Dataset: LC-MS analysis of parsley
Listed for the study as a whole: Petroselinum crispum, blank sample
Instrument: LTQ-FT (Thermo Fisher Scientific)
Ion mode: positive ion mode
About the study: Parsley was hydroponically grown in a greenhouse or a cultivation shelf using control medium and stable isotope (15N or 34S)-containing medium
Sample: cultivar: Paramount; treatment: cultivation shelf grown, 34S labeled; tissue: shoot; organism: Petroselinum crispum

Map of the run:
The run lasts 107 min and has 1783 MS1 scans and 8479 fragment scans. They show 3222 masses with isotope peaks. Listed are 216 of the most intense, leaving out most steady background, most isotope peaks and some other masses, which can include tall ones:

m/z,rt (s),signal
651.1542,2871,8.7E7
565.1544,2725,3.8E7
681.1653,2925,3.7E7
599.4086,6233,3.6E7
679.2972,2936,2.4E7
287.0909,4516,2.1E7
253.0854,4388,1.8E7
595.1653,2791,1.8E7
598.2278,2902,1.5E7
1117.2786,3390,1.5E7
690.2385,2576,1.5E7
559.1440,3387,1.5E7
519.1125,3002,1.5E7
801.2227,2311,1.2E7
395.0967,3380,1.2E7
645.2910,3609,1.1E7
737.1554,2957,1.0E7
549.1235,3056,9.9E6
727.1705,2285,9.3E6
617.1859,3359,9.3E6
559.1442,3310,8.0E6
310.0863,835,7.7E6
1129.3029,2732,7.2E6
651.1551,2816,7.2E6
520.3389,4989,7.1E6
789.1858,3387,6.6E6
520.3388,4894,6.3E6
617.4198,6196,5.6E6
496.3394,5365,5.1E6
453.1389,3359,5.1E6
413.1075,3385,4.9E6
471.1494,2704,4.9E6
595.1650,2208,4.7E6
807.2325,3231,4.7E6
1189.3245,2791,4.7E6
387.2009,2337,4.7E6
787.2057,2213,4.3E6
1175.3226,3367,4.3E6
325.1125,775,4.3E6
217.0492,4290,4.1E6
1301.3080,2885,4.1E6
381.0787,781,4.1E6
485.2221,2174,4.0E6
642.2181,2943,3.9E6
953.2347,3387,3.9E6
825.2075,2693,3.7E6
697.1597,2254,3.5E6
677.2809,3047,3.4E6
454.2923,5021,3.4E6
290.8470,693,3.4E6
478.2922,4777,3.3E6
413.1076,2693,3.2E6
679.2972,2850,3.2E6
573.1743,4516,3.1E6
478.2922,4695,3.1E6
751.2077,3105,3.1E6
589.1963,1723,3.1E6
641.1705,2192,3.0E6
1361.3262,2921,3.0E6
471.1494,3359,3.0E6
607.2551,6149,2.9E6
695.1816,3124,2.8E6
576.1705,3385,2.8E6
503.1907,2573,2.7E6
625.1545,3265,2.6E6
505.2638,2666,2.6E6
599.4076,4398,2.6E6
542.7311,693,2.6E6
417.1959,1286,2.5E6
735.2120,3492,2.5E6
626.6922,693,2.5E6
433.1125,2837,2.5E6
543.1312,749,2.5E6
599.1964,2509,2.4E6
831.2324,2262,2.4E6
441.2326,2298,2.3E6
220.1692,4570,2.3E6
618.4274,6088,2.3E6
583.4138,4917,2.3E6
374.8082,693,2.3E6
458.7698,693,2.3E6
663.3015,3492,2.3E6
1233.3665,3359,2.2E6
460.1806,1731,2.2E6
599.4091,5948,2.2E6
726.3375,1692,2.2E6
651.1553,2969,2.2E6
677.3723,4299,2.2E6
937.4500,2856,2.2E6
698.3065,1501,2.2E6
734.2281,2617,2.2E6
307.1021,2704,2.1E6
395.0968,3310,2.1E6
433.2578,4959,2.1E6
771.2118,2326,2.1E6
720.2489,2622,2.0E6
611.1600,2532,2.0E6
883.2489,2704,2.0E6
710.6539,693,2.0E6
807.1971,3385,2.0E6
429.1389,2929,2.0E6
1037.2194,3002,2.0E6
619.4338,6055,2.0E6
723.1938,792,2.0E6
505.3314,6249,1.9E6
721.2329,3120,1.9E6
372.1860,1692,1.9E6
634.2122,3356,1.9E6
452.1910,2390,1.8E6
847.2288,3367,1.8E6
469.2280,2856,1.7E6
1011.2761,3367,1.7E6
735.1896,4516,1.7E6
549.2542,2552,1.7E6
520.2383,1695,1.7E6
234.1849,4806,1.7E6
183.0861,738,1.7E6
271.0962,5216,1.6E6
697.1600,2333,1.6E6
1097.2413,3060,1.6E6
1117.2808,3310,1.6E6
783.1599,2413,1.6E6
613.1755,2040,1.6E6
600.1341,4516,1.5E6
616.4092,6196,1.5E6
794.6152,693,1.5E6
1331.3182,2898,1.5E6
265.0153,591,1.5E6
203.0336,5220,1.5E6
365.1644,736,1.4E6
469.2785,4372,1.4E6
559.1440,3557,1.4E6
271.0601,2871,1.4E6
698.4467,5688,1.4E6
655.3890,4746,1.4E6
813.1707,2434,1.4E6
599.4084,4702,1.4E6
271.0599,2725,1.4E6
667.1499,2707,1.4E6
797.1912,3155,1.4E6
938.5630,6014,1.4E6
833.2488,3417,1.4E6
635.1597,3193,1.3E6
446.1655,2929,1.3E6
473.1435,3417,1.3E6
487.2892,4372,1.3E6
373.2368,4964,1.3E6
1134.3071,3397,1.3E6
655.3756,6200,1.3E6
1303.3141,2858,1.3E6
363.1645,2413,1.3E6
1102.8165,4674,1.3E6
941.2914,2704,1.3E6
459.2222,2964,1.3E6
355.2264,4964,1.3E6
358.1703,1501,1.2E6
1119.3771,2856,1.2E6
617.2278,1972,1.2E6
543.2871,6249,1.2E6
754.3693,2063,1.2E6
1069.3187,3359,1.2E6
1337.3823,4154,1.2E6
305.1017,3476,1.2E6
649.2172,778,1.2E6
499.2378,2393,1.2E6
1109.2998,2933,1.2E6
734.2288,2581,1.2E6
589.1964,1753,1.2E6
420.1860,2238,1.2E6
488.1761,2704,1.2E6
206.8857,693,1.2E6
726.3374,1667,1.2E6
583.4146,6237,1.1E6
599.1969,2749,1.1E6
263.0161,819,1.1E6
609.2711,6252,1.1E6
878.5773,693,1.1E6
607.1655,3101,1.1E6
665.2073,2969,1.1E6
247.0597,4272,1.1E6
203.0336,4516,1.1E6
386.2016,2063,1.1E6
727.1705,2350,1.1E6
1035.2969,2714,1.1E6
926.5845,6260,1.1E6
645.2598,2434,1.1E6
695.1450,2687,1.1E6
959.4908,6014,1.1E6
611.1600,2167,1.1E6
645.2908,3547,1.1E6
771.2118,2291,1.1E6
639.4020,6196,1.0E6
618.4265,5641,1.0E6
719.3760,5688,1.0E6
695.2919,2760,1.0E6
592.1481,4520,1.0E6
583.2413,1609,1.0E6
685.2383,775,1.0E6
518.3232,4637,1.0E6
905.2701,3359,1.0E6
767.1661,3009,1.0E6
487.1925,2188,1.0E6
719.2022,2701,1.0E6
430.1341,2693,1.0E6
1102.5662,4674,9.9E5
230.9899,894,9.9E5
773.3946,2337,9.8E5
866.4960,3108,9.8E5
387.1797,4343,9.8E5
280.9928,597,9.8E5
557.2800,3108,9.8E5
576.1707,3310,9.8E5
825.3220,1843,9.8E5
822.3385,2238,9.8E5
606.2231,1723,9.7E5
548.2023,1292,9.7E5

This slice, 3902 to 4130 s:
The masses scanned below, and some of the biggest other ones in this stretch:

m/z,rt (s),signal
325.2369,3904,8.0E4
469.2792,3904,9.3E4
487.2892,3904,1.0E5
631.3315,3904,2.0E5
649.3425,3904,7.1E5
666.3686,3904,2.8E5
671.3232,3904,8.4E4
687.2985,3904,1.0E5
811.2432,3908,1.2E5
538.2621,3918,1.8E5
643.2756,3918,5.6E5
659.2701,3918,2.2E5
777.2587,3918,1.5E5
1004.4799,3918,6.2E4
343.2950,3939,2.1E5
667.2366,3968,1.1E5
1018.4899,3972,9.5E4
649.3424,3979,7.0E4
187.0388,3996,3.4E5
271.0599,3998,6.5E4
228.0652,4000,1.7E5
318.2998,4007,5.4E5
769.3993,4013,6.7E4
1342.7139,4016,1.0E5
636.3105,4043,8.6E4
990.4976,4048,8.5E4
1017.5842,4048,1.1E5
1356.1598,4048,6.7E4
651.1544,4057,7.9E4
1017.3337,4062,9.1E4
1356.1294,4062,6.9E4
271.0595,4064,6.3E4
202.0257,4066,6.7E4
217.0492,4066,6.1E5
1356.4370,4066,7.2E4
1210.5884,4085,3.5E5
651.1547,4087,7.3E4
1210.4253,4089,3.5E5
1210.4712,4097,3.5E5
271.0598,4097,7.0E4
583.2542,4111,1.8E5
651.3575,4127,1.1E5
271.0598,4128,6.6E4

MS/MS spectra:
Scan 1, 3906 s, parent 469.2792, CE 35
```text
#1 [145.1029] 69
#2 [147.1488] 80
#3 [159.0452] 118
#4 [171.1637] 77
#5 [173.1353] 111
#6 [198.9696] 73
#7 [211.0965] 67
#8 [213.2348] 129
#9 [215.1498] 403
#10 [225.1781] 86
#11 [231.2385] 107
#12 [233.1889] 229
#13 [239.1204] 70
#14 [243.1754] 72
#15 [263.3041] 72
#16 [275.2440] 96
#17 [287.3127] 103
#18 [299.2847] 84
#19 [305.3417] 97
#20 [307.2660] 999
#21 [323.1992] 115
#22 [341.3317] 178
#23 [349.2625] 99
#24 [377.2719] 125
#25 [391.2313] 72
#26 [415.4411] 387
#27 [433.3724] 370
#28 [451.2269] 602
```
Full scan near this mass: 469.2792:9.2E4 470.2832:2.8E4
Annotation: Unknown.

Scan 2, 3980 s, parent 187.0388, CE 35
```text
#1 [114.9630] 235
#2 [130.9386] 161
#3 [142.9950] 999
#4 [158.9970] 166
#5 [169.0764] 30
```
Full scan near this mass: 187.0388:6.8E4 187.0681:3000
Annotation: Reads as inorganic or metal-containing ion. A better scan would help confirm this. (p = 0.78)

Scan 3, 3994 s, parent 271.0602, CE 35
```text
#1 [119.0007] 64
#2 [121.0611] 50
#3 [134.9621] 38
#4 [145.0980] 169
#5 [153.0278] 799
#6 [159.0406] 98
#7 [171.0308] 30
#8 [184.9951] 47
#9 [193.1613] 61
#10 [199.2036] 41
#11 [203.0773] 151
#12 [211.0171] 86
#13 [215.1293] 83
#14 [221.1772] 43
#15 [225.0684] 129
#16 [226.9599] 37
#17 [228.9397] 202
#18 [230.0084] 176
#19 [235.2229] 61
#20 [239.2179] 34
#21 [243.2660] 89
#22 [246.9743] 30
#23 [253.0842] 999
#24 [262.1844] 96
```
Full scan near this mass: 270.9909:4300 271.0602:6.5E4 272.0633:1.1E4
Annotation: Best ion formula, uncertain: C15H11O5+. A better scan would help confirm this. Some main peaks are unassigned, so the spectrum may be mixed.

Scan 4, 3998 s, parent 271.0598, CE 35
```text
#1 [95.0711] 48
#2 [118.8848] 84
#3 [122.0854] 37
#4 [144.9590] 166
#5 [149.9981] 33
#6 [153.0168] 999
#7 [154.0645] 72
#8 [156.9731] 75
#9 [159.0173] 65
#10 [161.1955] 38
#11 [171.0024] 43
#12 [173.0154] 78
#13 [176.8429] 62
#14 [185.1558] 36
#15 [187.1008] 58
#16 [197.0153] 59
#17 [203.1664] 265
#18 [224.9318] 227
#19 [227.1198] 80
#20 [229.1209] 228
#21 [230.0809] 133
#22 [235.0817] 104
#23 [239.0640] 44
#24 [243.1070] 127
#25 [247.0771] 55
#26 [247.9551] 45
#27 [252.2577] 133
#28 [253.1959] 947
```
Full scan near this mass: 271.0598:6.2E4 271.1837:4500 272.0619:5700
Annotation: Best ion formula, uncertain: C15H11O5+. A better scan would help confirm this. Some main peaks are unassigned, so the spectrum may be mixed.

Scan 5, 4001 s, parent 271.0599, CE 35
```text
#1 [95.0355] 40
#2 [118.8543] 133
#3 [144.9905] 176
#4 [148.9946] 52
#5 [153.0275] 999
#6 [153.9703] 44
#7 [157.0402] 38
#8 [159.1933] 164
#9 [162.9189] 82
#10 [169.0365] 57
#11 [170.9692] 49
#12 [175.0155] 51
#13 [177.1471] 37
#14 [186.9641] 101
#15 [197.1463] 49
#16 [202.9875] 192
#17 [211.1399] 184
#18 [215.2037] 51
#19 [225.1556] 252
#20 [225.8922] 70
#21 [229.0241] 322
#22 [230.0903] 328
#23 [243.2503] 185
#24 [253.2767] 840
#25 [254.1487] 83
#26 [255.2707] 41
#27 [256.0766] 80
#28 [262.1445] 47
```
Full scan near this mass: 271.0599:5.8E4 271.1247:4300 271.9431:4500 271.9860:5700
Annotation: Best ion formula, uncertain: C15H11O5+. A better scan would help confirm this. Some main peaks are unassigned, so the spectrum may be mixed.

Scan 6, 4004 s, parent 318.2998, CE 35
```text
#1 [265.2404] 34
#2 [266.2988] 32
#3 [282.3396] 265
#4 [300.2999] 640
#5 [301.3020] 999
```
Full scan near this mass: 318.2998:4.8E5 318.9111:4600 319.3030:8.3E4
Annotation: Best ion formula, uncertain: C18H40NO3+. Some main peaks are unassigned, so the spectrum may be mixed.

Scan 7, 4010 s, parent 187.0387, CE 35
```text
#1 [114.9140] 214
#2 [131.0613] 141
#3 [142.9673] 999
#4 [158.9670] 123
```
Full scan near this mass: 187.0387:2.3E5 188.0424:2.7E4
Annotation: Reads as inorganic or metal-containing ion. (p = 0.65)

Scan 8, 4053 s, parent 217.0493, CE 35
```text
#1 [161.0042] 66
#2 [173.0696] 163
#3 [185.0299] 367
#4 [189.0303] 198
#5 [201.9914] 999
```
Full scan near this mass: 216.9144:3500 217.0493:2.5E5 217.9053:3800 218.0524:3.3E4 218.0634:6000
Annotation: Ion formula C12H9O4+; adduct and structure open. A better scan would help confirm this. Some main peaks are unassigned, so the spectrum may be mixed.

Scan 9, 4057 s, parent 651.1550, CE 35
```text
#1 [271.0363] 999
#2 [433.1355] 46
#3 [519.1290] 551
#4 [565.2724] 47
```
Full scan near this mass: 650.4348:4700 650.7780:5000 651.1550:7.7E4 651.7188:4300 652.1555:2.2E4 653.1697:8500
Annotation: Ion formula C29H31O17+; adduct and structure open. A better scan would help confirm this.

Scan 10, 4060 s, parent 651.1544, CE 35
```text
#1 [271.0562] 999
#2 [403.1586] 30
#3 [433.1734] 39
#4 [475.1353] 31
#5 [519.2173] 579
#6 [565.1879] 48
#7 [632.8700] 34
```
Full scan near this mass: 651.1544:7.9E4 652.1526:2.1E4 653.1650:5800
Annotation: Ion formula C29H31O17+; adduct and structure open. A better scan would help confirm this.

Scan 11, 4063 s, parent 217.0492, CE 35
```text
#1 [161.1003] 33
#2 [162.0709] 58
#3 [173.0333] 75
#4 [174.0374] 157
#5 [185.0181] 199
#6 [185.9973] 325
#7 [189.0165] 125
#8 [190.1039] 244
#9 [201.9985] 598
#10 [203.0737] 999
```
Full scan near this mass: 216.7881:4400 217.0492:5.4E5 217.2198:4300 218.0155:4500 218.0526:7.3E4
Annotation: Ion formula C12H9O4+; adduct and structure open. A better scan would help confirm this. Some main peaks are unassigned, so the spectrum may be mixed.

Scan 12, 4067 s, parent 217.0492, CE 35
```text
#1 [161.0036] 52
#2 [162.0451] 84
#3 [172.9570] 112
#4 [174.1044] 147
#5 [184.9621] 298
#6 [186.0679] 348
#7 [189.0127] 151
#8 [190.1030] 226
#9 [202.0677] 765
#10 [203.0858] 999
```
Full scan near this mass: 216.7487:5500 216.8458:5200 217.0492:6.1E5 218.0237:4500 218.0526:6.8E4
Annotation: Ion formula C12H9O4+; adduct and structure open. A better scan would help confirm this. Some main peaks are unassigned, so the spectrum may be mixed.

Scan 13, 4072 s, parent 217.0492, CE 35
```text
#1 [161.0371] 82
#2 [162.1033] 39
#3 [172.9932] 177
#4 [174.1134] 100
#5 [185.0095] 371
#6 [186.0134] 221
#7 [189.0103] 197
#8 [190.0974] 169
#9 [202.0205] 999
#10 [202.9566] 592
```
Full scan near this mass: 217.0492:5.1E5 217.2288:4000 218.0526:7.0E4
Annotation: Ion formula C12H9O4+; adduct and structure open. A better scan would help confirm this. Some main peaks are unassigned, so the spectrum may be mixed.

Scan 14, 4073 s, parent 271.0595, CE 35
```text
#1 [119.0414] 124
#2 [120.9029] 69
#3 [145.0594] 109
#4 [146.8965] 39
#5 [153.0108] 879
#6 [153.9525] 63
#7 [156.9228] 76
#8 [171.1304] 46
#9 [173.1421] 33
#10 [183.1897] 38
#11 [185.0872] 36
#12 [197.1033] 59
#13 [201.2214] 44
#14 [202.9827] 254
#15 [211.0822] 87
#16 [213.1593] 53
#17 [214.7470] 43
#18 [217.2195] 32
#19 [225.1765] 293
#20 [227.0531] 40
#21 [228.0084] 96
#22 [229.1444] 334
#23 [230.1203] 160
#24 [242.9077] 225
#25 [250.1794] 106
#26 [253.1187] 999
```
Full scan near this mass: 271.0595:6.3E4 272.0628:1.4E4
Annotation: Ion formula C15H11O5+; adduct and structure open. May be an in-source fragment. Some main peaks are unassigned, so the spectrum may be mixed.

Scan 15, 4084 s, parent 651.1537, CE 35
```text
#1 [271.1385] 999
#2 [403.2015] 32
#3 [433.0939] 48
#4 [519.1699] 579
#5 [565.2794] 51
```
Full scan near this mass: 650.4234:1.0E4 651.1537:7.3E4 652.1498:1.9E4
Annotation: Ion formula C29H31O17+; adduct and structure open. A better scan would help confirm this.

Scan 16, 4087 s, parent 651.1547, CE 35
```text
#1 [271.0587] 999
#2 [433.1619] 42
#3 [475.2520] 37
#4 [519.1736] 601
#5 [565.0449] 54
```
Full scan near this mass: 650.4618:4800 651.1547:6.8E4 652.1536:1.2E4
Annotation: Ion formula C29H31O17+; adduct and structure open. A better scan would help confirm this.

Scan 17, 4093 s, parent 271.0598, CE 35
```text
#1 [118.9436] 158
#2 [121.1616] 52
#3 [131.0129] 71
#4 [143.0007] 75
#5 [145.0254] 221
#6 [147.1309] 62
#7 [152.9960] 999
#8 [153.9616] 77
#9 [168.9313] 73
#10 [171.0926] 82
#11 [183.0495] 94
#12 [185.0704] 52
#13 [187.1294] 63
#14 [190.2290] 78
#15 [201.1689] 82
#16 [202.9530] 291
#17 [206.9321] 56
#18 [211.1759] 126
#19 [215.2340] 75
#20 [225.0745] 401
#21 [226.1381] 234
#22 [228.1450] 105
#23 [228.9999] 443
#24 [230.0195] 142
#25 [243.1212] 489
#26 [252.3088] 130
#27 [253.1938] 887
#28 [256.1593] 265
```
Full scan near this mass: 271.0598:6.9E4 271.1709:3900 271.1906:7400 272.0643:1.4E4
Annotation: Ion formula C15H11O5+; adduct and structure open. May be an in-source fragment. Some main peaks are unassigned, so the spectrum may be mixed.

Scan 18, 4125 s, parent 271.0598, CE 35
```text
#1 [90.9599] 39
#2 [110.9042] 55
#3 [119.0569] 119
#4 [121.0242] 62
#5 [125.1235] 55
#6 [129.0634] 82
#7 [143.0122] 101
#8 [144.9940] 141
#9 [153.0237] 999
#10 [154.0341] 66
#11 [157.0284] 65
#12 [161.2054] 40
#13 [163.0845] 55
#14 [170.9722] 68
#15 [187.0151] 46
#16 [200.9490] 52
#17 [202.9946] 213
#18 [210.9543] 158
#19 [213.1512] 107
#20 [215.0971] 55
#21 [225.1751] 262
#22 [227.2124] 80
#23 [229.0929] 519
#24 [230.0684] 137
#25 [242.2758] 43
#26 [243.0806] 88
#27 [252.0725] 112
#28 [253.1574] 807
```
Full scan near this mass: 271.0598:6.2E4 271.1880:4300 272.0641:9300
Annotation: Best ion formula, uncertain: C15H11O5+. Some main peaks are unassigned, so the spectrum may be mixed.

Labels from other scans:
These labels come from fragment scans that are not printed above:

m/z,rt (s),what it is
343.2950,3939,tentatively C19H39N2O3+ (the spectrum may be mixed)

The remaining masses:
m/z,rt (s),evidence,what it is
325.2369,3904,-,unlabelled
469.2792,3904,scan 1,unlabelled
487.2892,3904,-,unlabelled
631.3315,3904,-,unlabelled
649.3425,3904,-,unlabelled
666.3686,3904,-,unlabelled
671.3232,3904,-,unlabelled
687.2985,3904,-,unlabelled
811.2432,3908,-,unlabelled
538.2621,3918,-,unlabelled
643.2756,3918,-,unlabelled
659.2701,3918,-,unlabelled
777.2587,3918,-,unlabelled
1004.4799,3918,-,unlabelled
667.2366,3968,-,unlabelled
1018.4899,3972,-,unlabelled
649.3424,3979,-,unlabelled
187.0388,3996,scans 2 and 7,probably an inorganic or metal-containing ion
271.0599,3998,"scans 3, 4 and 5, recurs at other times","tentatively C15H11O5+ (the spectrum may be mixed) (perhaps background, or a peak's tail)"
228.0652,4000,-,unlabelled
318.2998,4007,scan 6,tentatively C18H40NO3+ (the spectrum may be mixed)
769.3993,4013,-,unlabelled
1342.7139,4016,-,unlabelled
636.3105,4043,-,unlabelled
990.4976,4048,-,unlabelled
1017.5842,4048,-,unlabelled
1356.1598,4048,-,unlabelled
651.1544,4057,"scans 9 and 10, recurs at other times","probably C29H31O17+ (perhaps background, or a peak's tail)"
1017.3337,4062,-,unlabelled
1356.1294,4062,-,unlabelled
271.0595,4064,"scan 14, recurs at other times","probably C15H11O5+ (the spectrum may be mixed) (perhaps background, or a peak's tail)"
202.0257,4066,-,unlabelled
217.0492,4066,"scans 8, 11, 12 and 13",probably C12H9O4+ (the spectrum may be mixed)
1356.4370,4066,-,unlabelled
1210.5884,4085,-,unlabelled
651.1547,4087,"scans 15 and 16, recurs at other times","probably C29H31O17+ (perhaps background, or a peak's tail)"
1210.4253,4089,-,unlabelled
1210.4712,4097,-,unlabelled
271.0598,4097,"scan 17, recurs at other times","probably C15H11O5+ (the spectrum may be mixed) (perhaps background, or a peak's tail)"
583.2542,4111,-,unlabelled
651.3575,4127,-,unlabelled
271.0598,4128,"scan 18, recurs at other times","tentatively C15H11O5+ (the spectrum may be mixed) (perhaps background, or a peak's tail)"